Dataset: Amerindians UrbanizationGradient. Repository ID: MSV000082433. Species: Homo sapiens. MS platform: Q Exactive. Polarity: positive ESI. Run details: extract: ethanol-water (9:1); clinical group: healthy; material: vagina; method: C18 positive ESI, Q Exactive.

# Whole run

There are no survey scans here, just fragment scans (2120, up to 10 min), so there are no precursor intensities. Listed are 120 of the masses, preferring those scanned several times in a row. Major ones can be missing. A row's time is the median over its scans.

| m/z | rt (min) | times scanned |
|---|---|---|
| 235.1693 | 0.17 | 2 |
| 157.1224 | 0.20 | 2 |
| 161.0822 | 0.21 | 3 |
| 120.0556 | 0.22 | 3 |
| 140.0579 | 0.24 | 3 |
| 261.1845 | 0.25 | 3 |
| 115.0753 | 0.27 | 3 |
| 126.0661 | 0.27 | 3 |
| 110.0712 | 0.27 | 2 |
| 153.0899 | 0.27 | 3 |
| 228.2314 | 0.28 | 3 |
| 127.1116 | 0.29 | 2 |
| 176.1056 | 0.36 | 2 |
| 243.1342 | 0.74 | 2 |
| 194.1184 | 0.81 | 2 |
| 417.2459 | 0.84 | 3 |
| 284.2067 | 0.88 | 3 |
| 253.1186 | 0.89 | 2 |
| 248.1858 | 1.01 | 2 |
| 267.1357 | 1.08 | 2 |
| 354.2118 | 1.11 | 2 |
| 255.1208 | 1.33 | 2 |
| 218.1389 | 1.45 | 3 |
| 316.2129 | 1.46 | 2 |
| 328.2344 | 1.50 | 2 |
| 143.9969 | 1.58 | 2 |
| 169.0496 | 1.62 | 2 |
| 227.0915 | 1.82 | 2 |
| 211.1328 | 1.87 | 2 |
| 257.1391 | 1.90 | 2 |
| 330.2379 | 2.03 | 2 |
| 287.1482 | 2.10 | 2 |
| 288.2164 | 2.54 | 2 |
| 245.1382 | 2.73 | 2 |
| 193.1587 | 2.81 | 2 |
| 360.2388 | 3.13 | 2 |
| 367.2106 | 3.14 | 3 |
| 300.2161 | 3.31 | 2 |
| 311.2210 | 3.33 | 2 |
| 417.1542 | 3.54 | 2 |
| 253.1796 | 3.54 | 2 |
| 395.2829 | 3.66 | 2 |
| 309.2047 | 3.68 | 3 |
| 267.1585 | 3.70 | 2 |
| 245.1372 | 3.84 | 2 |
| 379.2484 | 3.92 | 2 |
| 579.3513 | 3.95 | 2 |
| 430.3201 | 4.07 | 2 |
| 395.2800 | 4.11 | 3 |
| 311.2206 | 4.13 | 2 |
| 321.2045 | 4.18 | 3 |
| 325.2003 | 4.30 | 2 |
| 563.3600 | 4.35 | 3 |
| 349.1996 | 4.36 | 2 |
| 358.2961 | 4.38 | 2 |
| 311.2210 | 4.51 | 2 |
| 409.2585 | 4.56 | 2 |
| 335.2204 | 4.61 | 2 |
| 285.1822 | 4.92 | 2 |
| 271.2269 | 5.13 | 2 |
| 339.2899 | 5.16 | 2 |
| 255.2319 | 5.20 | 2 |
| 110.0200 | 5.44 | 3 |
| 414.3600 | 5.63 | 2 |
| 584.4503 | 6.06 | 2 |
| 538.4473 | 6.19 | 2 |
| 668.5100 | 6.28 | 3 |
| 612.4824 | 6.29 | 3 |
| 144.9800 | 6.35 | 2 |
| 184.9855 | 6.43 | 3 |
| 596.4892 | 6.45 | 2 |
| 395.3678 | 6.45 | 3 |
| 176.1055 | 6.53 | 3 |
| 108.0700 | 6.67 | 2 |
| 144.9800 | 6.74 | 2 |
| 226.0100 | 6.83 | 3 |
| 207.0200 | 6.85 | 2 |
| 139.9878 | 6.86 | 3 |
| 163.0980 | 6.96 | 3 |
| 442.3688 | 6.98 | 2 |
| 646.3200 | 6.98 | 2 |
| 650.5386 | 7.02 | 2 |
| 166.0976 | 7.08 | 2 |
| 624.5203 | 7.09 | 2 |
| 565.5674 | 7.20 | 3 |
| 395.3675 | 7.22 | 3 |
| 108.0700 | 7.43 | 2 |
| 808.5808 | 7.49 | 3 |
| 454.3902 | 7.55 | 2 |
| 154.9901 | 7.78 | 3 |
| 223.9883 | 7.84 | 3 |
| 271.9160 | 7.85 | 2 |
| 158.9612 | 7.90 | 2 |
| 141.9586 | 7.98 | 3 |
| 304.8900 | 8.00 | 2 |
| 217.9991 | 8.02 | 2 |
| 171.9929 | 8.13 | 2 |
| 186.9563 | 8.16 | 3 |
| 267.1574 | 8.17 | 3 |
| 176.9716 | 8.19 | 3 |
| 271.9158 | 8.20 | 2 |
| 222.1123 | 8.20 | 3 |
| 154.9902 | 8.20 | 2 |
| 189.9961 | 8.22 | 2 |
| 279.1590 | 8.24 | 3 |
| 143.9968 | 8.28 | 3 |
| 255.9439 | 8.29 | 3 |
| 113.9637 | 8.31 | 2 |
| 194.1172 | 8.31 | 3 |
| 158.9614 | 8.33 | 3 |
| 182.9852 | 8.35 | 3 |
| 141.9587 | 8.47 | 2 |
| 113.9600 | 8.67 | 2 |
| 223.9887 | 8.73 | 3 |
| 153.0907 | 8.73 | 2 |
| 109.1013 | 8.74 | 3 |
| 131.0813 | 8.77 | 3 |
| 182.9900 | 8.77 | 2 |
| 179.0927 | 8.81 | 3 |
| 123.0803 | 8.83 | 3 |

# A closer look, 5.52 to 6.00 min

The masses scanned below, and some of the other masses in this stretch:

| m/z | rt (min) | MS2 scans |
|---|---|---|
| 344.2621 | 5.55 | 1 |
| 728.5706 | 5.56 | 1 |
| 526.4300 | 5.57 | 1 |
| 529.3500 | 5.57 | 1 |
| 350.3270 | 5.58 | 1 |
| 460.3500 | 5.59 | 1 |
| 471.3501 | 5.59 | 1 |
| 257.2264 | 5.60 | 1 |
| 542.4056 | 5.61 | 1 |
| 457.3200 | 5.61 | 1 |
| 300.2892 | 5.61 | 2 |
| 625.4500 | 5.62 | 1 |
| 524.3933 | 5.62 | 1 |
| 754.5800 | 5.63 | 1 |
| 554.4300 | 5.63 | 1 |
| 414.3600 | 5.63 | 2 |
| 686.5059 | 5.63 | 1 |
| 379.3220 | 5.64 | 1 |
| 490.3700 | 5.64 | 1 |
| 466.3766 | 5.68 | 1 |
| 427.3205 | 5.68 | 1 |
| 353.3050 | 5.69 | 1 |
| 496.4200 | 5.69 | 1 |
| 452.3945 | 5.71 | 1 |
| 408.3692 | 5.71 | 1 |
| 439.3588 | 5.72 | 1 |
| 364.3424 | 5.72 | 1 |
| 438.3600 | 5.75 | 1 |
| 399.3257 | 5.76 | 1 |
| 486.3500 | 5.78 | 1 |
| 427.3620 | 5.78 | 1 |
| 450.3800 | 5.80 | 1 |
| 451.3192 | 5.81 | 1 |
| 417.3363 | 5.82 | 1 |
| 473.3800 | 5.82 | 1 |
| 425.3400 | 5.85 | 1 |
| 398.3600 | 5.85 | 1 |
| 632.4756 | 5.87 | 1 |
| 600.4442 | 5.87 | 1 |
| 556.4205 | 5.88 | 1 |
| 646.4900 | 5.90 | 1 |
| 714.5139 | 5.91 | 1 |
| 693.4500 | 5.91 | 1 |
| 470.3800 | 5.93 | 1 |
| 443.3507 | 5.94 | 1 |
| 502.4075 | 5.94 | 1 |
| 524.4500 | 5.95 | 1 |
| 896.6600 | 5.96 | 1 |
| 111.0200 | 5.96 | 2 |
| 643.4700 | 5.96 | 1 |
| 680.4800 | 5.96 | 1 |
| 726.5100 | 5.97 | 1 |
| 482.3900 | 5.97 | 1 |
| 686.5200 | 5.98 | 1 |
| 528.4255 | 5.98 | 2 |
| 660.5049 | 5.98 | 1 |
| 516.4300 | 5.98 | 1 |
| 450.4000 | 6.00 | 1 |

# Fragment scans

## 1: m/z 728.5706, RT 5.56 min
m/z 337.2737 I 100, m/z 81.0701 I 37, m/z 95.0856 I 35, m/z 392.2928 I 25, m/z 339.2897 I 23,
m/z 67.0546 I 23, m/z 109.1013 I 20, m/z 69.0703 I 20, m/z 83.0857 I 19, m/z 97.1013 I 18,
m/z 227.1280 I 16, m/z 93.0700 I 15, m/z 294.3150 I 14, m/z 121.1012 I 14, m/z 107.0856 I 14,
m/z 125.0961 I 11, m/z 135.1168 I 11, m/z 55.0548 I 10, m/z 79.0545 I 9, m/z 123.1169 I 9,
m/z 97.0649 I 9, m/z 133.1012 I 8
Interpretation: Low-mass fragments fit 135.1168 C10H15+, 123.1169 C9H15+, 109.1013 C8H13+, 107.0856 C8H11+, 97.1013 C7H13+, 97.0649 C6H9O+, 95.0856 C7H11+, 93.0700 C7H9+, 83.0857 C6H11+, 81.0701 C6H9+, 79.0545 C6H7+, 69.0703 C5H9+, 67.0546 C5H7+, 55.0548 C4H7+. Tentative formulas, best first: C41H78NO9+ 0.21. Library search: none.

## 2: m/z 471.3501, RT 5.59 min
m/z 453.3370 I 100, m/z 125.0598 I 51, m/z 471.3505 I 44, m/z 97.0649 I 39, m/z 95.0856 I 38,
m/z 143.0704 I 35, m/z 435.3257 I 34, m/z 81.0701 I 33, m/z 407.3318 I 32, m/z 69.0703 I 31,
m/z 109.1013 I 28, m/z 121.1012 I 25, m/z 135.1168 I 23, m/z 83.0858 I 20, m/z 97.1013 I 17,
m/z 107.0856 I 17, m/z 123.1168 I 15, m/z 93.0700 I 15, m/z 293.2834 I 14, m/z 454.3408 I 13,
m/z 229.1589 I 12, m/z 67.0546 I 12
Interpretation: Low-mass fragments fit 135.1168 C10H15+, 125.0598 C7H9O2+, 123.1168 C9H15+, 109.1013 C8H13+, 107.0856 C8H11+, 97.1013 C7H13+, 95.0856 C7H11+, 93.0700 C7H9+, 83.0858 C6H11+, 81.0701 C6H9+, 69.0703 C5H9+, 67.0546 C5H7+. Formula: undetermined. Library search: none.

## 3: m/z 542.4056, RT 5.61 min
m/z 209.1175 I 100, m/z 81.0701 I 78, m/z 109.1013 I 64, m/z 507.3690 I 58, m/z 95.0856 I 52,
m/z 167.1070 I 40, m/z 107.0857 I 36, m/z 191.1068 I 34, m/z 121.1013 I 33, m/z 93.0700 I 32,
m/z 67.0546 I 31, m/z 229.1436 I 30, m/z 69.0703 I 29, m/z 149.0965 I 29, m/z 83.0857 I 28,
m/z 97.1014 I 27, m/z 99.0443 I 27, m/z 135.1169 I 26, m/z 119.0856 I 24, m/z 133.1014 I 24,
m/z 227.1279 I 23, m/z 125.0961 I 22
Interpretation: C30H56NO7+; most likely C30H52O7 as [M+NH4]+. No structure assigned. A better scan would help confirm this. (p = 0.72).
Fragment ions:
- 67.0546: C5H7+
- 69.0703: C5H9+
- 81.0701: C6H9+
- 83.0857: C6H11+
- 93.0700: C7H9+
- 95.0856: C7H11+
- 97.1014: C7H13+
- 99.0443: C5H7O2+
- 107.0857: C8H11+
- 109.1013: C8H13+
- 119.0856: C9H11+
- 125.0961: C8H13O+
- 135.1169: C10H15+
- 149.0965: C10H13O+
- 167.1070: C10H15O2+
- 191.1068: C12H15O2+
- 209.1175: C12H17O3+
- 227.1279: C12H19O4+
- 229.1436: C12H21O4+
- 507.3690: C30H51O6+ (H2O + NH3 lost)
Ranked candidates for C30H52O7 [M+NH4]+:
- Cubensic acid, CCC(C)CC(C=C(C)C(O)C(C)C=CC(O)C(C)C=CC(O)C(C)C=C(C)C(O)C(C)C(=O)O)CO (0.09)
- C=CC(C=C(O)C(O)C(C)C=CC(O)C(C)CCC(O)C(C)C=C(C)C(O)C(C)C(=O)O)CC(C)CC (0.09)
- none of these (0.82)

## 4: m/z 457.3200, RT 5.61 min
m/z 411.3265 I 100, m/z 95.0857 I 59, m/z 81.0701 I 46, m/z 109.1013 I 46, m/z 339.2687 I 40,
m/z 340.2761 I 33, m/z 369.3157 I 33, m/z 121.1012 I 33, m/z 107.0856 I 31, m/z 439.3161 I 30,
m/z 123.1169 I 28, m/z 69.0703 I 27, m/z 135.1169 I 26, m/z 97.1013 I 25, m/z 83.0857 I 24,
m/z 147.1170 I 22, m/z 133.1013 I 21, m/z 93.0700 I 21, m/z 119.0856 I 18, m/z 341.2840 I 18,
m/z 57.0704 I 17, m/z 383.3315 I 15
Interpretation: Low-mass fragments fit 147.1170 C11H15+, 135.1169 C10H15+, 123.1169 C9H15+, 119.0856 C9H11+, 109.1013 C8H13+, 107.0856 C8H11+, 97.1013 C7H13+, 95.0857 C7H11+, 93.0700 C7H9+, 83.0857 C6H11+, 81.0701 C6H9+, 69.0703 C5H9+, 57.0704 C4H9+. Formula: undetermined. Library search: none.

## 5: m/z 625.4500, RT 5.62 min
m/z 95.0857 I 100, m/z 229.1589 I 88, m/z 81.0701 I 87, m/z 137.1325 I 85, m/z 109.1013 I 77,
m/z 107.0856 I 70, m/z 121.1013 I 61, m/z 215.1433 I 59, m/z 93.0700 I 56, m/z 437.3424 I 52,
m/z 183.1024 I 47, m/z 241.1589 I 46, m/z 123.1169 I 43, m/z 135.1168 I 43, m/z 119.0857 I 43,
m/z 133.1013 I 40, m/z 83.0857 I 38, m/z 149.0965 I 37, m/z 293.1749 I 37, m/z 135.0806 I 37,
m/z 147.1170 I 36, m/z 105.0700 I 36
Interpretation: Low-mass fragments fit 149.0965 C10H13O+, 147.1170 C11H15+, 137.1325 C10H17+, 135.1168 C10H15+, 123.1169 C9H15+, 119.0857 C9H11+, 109.1013 C8H13+, 107.0856 C8H11+, 105.0700 C8H9+, 95.0857 C7H11+, 93.0700 C7H9+, 83.0857 C6H11+, 81.0701 C6H9+. Tentative formulas, best first: C32H65O11+ 0.11. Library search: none.

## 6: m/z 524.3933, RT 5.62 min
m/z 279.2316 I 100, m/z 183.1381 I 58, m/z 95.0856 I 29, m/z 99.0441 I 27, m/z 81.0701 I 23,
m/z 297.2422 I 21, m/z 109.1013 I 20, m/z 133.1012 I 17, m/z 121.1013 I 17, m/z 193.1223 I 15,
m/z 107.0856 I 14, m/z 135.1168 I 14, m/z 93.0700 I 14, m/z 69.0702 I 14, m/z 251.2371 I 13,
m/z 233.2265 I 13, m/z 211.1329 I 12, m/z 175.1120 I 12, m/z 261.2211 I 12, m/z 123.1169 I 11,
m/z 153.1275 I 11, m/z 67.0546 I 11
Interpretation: Ion formula probably C30H54NO6+. Another ion of the same compound would help confirm this. (p = 0.64).
Fragment ions:
- 67.0546: C5H7+
- 69.0702: C5H9+
- 81.0701: C6H9+
- 93.0700: C7H9+
- 95.0856: C7H11+
- 99.0441: C5H7O2+
- 107.0856: C8H11+
- 109.1013: C8H13+
- 123.1169: C9H15+
- 135.1168: C10H15+
- 153.1275: C10H17O+
- 175.1120: C12H15O+
- 183.1381: C11H19O2+
- 193.1223: C12H17O2+
- 211.1329: C12H19O3+
- 233.2265: C17H29+
- 251.2371: C17H31O+
- 261.2211: C18H29O+
- 279.2316: C18H31O2+
- 297.2422: C18H33O3+

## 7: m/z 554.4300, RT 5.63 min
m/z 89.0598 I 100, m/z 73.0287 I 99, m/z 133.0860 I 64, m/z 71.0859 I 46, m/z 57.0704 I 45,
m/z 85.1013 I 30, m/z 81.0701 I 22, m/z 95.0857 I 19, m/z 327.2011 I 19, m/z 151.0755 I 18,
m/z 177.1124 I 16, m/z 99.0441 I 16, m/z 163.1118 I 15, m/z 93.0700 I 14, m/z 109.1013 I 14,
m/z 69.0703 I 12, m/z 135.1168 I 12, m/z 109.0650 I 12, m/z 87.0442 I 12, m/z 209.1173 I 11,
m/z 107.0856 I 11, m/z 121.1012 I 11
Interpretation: Low-mass fragments fit 135.1168 C10H15+, 109.1013 C8H13+, 109.0650 C7H9O+, 107.0856 C8H11+, 95.0857 C7H11+, 93.0700 C7H9+, 89.0598 C4H9O2+, 87.0442 C4H7O2+, 85.1013 C6H13+, 81.0701 C6H9+, 73.0287 C3H5O2+, 71.0859 C5H11+, 69.0703 C5H9+, 57.0704 C4H9+. Possible markers: 89.0598 (polyethylene glycol unit). Formula: undetermined. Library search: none.

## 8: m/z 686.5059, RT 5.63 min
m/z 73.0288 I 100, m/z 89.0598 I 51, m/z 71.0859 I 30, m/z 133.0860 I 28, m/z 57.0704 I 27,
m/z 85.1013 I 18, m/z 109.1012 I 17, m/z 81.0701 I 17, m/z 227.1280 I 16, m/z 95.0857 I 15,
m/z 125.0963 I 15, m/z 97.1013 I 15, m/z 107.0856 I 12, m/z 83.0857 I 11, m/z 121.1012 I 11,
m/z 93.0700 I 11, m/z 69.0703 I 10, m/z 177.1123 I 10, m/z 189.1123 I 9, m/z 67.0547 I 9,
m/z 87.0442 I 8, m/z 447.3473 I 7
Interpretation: C34H72NO12+; most likely C34H68O12 as [M+NH4]+. No structure assigned. A better scan would help confirm this. (p = 0.92).
Fragment ions:
- 57.0704: C4H9+
- 67.0547: C5H7+
- 69.0703: C5H9+
- 71.0859: C5H11+
- 73.0288: C3H5O2+
- 81.0701: C6H9+
- 83.0857: C6H11+
- 85.1013: C6H13+
- 87.0442: C4H7O2+
- 89.0598: C4H9O2+
- 93.0700: C7H9+
- 95.0857: C7H11+
- 97.1013: C7H13+
- 107.0856: C8H11+
- 109.1012: C8H13+
- 125.0963: C8H13O+
- 177.1123: C8H17O4+
- 189.1123: C9H17O4+
- 227.1280: C12H19O4+
Ranked candidates for C34H68O12 [M+NH4]+:
- CCCCCCCCCCCCCOCCOCCOCCOCCOCCOCCOCCOCCOCCOCCC(=O)O (0.15)
- CCCCCCCCCCCCCOCCOCCOCCOCCOCCOCCOCCOCCOCCOCCOC=O (in silico) (0.11)
- none of these (0.74)

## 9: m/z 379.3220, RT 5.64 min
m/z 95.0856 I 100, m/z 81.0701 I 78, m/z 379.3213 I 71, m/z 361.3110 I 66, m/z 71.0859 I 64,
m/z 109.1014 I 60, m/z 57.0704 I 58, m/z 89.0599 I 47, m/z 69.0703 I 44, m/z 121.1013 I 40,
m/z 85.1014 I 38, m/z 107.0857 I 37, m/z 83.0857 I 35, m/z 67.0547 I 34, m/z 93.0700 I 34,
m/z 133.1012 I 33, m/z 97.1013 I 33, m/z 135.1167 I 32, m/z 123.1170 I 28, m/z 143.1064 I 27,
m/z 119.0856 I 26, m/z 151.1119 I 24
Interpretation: Neutral losses: H2O to 361.3110. Low-mass fragments fit 151.1119 C10H15O+, 135.1167 C10H15+, 123.1170 C9H15+, 119.0856 C9H11+, 109.1014 C8H13+, 107.0857 C8H11+, 97.1013 C7H13+, 95.0856 C7H11+, 93.0700 C7H9+, 89.0599 C4H9O2+, 85.1014 C6H13+, 83.0857 C6H11+, 81.0701 C6H9+, 71.0859 C5H11+, 69.0703 C5H9+, 67.0547 C5H7+, 57.0704 C4H9+. Possible markers: 89.0599 (polyethylene glycol unit). Formula: undetermined. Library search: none.

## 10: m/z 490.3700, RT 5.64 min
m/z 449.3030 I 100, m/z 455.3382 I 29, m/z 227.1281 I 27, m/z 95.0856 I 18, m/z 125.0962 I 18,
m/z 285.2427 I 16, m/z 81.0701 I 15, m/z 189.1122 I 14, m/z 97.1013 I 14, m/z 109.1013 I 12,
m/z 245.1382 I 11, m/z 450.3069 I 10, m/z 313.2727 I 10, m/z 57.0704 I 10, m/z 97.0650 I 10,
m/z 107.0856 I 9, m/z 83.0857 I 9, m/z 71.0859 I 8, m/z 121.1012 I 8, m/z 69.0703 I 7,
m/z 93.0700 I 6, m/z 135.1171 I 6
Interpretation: Low-mass fragments fit 135.1171 C10H15+, 109.1013 C8H13+, 107.0856 C8H11+, 97.1013 C7H13+, 97.0650 C6H9O+, 95.0856 C7H11+, 93.0700 C7H9+, 83.0857 C6H11+, 81.0701 C6H9+, 71.0859 C5H11+, 69.0703 C5H9+, 57.0704 C4H9+. Formula: undetermined. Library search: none.

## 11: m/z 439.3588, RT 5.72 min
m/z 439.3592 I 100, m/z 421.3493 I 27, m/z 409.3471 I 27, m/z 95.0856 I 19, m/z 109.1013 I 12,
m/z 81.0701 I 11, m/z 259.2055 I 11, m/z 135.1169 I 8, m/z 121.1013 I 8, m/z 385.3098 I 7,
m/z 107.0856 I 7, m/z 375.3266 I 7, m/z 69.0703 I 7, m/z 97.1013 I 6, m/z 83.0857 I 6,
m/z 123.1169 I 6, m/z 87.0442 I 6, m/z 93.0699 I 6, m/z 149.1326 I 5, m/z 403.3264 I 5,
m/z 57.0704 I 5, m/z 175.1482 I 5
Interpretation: Ion formula probably C30H47O2+. A better scan would help confirm this. (p = 0.78).
Fragment ions:
- 57.0704: C4H9+
- 69.0703: C5H9+
- 81.0701: C6H9+
- 83.0857: C6H11+
- 87.0442: C4H7O2+
- 93.0699: C7H9+
- 95.0856: C7H11+
- 97.1013: C7H13+
- 107.0856: C8H11+
- 109.1013: C8H13+
- 123.1169: C9H15+
- 135.1169: C10H15+
- 149.1326: C11H17+
- 175.1482: C13H19+
- 259.2055: C18H27O+
- 375.3266: C25H43O2+ (C5H4 lost)
- 385.3098: C26H41O2+ (C4H6 lost)
- 409.3471: C29H45O+ (CH2O lost)
- 439.3592: C30H47O2+ (precursor)

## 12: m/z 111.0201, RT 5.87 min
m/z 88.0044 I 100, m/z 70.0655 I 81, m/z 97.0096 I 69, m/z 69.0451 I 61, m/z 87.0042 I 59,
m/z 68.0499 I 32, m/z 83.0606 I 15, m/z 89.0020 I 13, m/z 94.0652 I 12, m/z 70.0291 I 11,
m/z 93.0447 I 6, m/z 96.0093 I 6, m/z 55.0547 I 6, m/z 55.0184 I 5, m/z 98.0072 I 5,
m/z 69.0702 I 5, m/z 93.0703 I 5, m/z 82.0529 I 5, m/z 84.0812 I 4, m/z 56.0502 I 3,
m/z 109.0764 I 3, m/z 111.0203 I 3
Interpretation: Low-mass fragments fit 55.0184 C3H3O+. Formula: undetermined. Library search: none.

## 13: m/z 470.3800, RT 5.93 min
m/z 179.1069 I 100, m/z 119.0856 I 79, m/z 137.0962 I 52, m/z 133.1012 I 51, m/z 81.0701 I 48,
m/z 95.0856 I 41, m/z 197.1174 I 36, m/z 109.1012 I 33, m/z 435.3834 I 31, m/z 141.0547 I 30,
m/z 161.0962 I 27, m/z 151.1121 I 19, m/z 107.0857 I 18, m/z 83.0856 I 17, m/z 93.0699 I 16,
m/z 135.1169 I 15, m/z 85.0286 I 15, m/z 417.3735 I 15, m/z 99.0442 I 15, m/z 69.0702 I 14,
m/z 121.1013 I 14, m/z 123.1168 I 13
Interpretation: Low-mass fragments fit 151.1121 C10H15O+, 135.1169 C10H15+, 123.1168 C9H15+, 119.0856 C9H11+, 109.1012 C8H13+, 107.0857 C8H11+, 99.0442 C5H7O2+, 95.0856 C7H11+, 93.0699 C7H9+, 85.0286 C4H5O2+, 83.0856 C6H11+, 81.0701 C6H9+, 69.0702 C5H9+. Formula: undetermined. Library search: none.

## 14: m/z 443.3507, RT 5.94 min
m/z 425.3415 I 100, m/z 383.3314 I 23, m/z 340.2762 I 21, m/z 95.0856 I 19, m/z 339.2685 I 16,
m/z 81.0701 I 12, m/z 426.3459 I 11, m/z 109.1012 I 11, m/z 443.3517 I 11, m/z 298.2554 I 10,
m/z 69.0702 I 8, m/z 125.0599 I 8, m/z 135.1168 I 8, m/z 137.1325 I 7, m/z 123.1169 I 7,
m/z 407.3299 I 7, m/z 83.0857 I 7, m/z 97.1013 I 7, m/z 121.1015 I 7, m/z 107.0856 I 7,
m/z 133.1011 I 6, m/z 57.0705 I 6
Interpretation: Ion formula probably C29H47O3+. A better scan would help confirm this. (p = 0.83).
Fragment ions:
- 57.0705: C4H9+
- 69.0702: C5H9+
- 81.0701: C6H9+
- 83.0857: C6H11+
- 95.0856: C7H11+
- 97.1013: C7H13+
- 107.0856: C8H11+
- 109.1012: C8H13+
- 123.1169: C9H15+
- 125.0599: C7H9O2+
- 135.1168: C10H15+
- 137.1325: C10H17+
- 339.2685: C24H35O+
- 340.2762: C24H36O+•
- 383.3314: C27H43O+ (C2H4O2 lost)
- 407.3299: C29H43O+ (2 H2O lost)
- 425.3415: C29H45O2+ (H2O lost)
- 443.3517: C29H47O3+ (precursor)
Ranked candidates:
- 13'-carboxy-alpha-tocopherol, Cc1c(C)c2c(c(C)c1O)CCC(C)(CCCC(C)CCCC(C)CCCC(C)C(=O)O)O2 as [M+H-H2O]+ (0.12)
- CC(C)=CCCC(C)=CCCC(C)=CCCC(C)(O)CCc1c(C)c(O)c(C)c(C)c1O as [M+H]+ (0.04)
- CC(C=O)=CCCC(C)CCCC(C)CCCC1(C)CCc2c(C)c(O)c(C)c(C)c2O1 as [M+H]+ (in silico) (0.03)
- none of these (0.81)

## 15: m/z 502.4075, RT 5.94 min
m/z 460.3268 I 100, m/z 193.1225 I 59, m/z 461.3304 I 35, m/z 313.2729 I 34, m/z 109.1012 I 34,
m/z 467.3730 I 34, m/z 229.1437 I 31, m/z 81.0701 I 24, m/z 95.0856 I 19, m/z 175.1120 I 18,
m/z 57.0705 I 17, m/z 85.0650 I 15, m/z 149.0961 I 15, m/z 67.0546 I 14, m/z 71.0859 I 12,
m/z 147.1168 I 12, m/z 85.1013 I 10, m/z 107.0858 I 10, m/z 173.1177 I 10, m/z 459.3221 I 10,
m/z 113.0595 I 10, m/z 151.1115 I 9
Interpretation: C28H56NO6+; most likely C28H52O6 as [M+NH4]+. No structure assigned. (p = 0.99).
Fragment ions:
- 57.0705: C4H9+
- 67.0546: C5H7+
- 71.0859: C5H11+
- 81.0701: C6H9+
- 85.0650: C5H9O+
- 85.1013: C6H13+
- 95.0856: C7H11+
- 107.0858: C8H11+
- 109.1012: C8H13+
- 113.0595: C6H9O2+
- 147.1168: C11H15+
- 149.0961: C10H13O+
- 151.1115: C10H15O+
- 173.1177: C9H17O3+
- 175.1120: C12H15O+
- 193.1225: C12H17O2+
- 229.1437: C12H21O4+
- 313.2729: C19H37O3+
- 467.3730: C28H51O5+ (H2O + NH3 lost)

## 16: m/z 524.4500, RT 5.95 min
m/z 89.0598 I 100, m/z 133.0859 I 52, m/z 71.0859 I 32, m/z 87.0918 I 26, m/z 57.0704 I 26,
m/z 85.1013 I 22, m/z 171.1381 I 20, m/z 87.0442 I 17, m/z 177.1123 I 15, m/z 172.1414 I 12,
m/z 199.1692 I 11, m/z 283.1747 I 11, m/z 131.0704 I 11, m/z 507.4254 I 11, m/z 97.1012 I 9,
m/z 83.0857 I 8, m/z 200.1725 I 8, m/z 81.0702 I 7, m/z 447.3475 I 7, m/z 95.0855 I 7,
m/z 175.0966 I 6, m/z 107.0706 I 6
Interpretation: C28H62NO7+; most likely C28H58O7 as [M+NH4]+. No structure assigned. (p = 0.88). Likely class: Organooxygen compounds. A better scan would help confirm this.
Fragment ions:
- 57.0704: C4H9+
- 71.0859: C5H11+
- 81.0702: C6H9+
- 83.0857: C6H11+
- 85.1013: C6H13+
- 87.0442: C4H7O2+
- 95.0855: C7H11+
- 97.1012: C7H13+
- 107.0706: C4H11O3+
- 131.0704: C6H11O3+
- 171.1381: C10H19O2+
- 175.0966: C8H15O4+
- 199.1692: C12H23O2+
- 283.1747: C12H27O7+
- 507.4254: C28H59O7+ (NH3 lost)
Ranked candidates for C28H58O7 [M+NH4]+:
- CCCCCCCCCCCCCCCCOCCOCCOCCOCCOCCOCCO (0.39)
- none of these (0.61)

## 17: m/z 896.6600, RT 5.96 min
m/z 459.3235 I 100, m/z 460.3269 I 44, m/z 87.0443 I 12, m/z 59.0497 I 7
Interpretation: Low-mass fragments fit 87.0443 C4H7O2+, 59.0497 C3H7O+. Formula: undetermined. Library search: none.

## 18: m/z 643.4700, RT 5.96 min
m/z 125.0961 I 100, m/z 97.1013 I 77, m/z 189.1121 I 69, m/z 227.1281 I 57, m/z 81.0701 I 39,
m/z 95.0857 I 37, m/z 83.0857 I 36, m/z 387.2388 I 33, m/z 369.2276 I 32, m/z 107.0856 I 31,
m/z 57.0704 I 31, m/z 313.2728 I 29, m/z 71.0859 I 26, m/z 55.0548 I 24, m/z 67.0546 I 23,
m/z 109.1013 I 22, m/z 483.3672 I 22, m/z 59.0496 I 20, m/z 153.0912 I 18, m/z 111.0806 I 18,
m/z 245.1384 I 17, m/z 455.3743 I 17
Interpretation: Tentative formulas, best first: C36H68O7P+ 0.59. The first would be C36H67O7P as [M+H]+. Assuming C36H68O7P+: assigned product ions: 313.2728 C19H37O3+, 227.1281 C12H19O4+, 189.1121 C9H17O4+, 153.0912 C9H13O2+, 125.0961 C8H13O+, 111.0806 C7H11O+, 109.1013 C8H13+, 107.0856 C8H11+, 97.1013 C7H13+, 95.0857 C7H11+, 83.0857 C6H11+, 81.0701 C6H9+, 71.0859 C5H11+, 67.0546 C5H7+, 59.0496 C3H7O+, 57.0704 C4H9+, 55.0548 C4H7+. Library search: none.

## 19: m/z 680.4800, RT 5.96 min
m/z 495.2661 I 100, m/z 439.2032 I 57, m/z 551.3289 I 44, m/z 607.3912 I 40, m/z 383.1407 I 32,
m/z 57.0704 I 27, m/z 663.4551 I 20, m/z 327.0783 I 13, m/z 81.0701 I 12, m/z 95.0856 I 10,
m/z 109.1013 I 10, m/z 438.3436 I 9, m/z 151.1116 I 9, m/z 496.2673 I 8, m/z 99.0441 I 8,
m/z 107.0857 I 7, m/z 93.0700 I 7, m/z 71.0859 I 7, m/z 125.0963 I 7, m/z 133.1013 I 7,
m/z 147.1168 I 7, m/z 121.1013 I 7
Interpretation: Likely Tris(2,4-di-tert-butylphenyl)phosphate, CC(C)(C)c1ccc(OP(=O)(Oc2ccc(C(C)(C)C)cc2C(C)(C)C)Oc2ccc(C(C)(C)C)cc2C(C)(C)C)c(C(C)(C)C)c1 (C42H63O4P, [M+NH4]+). (p = 0.81).
Fragment ions:
- 57.0704: C4H9+ (piece *C(C)(C)C)
- 71.0859: C5H11+
- 81.0701: C6H9+
- 93.0700: C7H9+
- 95.0856: C7H11+
- 107.0857: C8H11+
- 109.1013: C8H13+
- 125.0963: C8H13O+
- 147.1168: C11H15+
- 151.1116: C10H15O+
- 327.0783: C18H16O4P+
- 383.1407: C22H24O4P+
- 439.2032: C26H32O4P+
- 495.2661: C30H40O4P+
- 551.3289: C34H48O4P+
- 607.3912: C38H56O4P+ (C4H11N lost)
- 663.4551: C42H64O4P+ (NH3 lost)
Ranked candidates for C42H63O4P [M+NH4]+:
- Tris(2,4-di-tert-butylphenyl)phosphate, CC(C)(C)c1ccc(OP(=O)(Oc2ccc(C(C)(C)C)cc2C(C)(C)C)Oc2ccc(C(C)(C)C)cc2C(C)(C)C)c(C(C)(C)C)c1 (0.81)
- none of these (0.19)

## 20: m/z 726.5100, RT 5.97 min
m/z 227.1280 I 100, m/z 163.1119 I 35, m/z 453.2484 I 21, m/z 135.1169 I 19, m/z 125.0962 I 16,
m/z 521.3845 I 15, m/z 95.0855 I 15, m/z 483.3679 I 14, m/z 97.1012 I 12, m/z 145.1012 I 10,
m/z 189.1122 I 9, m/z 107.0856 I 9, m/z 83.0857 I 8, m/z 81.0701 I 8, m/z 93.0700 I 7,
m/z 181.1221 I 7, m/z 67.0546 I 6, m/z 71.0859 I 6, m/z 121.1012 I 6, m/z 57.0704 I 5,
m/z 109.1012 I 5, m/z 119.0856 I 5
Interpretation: C40H72NO10+; most likely C40H68O10 as [M+NH4]+. No structure assigned. (p = 0.81).
Fragment ions:
- 57.0704: C4H9+
- 67.0546: C5H7+
- 71.0859: C5H11+
- 81.0701: C6H9+
- 83.0857: C6H11+
- 93.0700: C7H9+
- 95.0855: C7H11+
- 97.1012: C7H13+
- 107.0856: C8H11+
- 109.1012: C8H13+
- 119.0856: C9H11+
- 125.0962: C8H13O+
- 135.1169: C10H15+
- 145.1012: C11H13+
- 163.1119: C11H15O+
- 181.1221: C11H17O2+
- 189.1122: C9H17O4+
- 227.1280: C12H19O4+
- 453.2484: C24H37O8+
- 483.3679: C28H51O6+
- 521.3845: C31H53O6+

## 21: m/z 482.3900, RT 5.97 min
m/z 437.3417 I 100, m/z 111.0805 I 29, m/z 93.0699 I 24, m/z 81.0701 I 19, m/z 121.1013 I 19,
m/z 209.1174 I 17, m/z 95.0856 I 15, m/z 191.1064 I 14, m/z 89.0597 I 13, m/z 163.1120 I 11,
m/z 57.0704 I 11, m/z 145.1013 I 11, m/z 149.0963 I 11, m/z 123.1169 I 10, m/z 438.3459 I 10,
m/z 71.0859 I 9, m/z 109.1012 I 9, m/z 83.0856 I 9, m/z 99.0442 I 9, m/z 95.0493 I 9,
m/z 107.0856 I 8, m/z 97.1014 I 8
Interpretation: Low-mass fragments fit 163.1120 C11H15O+, 149.0963 C10H13O+, 145.1013 C11H13+, 123.1169 C9H15+, 109.1012 C8H13+, 107.0856 C8H11+, 99.0442 C5H7O2+, 97.1014 C7H13+, 95.0856 C7H11+, 95.0493 C6H7O+, 93.0699 C7H9+, 89.0597 C4H9O2+, 83.0856 C6H11+, 81.0701 C6H9+, 71.0859 C5H11+, 57.0704 C4H9+. Formula: undetermined. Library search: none.

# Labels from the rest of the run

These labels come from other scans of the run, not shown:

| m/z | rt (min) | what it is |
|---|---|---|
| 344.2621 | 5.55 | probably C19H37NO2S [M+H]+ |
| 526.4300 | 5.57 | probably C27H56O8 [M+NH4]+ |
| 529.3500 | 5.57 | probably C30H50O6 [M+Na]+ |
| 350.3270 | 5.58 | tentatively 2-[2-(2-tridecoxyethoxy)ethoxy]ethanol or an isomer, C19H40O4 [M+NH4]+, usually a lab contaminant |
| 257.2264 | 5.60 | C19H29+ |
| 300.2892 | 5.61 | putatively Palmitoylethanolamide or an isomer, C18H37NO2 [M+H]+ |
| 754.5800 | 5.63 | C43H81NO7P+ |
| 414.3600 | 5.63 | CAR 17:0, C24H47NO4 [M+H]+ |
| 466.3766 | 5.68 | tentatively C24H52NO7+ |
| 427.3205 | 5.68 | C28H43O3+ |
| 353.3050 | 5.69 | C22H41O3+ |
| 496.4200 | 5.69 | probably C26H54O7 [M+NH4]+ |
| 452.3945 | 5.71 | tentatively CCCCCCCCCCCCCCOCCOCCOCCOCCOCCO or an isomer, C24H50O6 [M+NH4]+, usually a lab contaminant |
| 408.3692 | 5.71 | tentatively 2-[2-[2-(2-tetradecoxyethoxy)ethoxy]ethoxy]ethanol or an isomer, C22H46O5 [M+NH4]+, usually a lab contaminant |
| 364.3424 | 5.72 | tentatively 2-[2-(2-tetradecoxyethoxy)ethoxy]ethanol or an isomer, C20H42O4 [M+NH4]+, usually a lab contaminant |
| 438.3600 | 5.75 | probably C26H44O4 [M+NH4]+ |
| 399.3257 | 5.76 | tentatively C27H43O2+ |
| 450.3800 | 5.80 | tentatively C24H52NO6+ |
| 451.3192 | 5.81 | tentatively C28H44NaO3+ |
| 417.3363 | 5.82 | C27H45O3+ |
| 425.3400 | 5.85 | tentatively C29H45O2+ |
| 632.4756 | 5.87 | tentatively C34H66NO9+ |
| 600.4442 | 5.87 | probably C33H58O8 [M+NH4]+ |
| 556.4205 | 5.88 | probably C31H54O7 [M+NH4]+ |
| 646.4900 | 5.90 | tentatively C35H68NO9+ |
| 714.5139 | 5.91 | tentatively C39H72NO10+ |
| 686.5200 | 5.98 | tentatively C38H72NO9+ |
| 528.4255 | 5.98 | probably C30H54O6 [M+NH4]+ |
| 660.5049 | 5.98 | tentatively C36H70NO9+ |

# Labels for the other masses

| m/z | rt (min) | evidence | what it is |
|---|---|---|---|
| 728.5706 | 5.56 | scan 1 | unknown |
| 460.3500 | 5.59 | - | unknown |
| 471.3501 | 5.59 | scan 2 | unknown |
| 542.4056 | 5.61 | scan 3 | probably C30H52O7 [M+NH4]+ |
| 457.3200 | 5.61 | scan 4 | unknown |
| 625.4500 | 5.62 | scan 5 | unknown |
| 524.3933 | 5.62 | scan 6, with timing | probably [M+NH4]+ of the molecule that gives 529.3500 (C30H50O6) |
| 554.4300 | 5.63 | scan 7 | unknown |
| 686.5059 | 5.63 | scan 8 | probably C34H68O12 [M+NH4]+ |
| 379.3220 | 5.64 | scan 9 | unknown |
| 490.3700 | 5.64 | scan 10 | unknown |
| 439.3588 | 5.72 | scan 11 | tentatively C30H47O2+ |
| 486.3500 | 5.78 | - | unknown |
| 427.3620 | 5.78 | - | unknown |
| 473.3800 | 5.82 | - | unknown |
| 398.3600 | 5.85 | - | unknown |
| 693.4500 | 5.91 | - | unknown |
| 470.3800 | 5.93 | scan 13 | unknown |
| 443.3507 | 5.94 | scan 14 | tentatively C29H47O3+ |
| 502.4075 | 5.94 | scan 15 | probably C28H52O6 [M+NH4]+ |
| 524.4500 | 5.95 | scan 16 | probably C28H58O7 [M+NH4]+ |
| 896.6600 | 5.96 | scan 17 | unknown |
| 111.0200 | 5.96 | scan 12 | unknown |
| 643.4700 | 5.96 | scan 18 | unknown |
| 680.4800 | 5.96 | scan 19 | likely Tris(2,4-di-tert-butylphenyl)phosphate, C42H63O4P [M+NH4]+, usually a lab contaminant |
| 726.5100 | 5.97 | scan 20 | probably C40H68O10 [M+NH4]+ |
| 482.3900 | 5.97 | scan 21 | unknown |
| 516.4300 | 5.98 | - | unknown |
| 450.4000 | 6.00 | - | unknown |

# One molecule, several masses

- At 5.57 min, 2 masses probably come from one molecule, C30H50O6: 529.3500 [M+Na]+ and 524.3933 [M+NH4]+.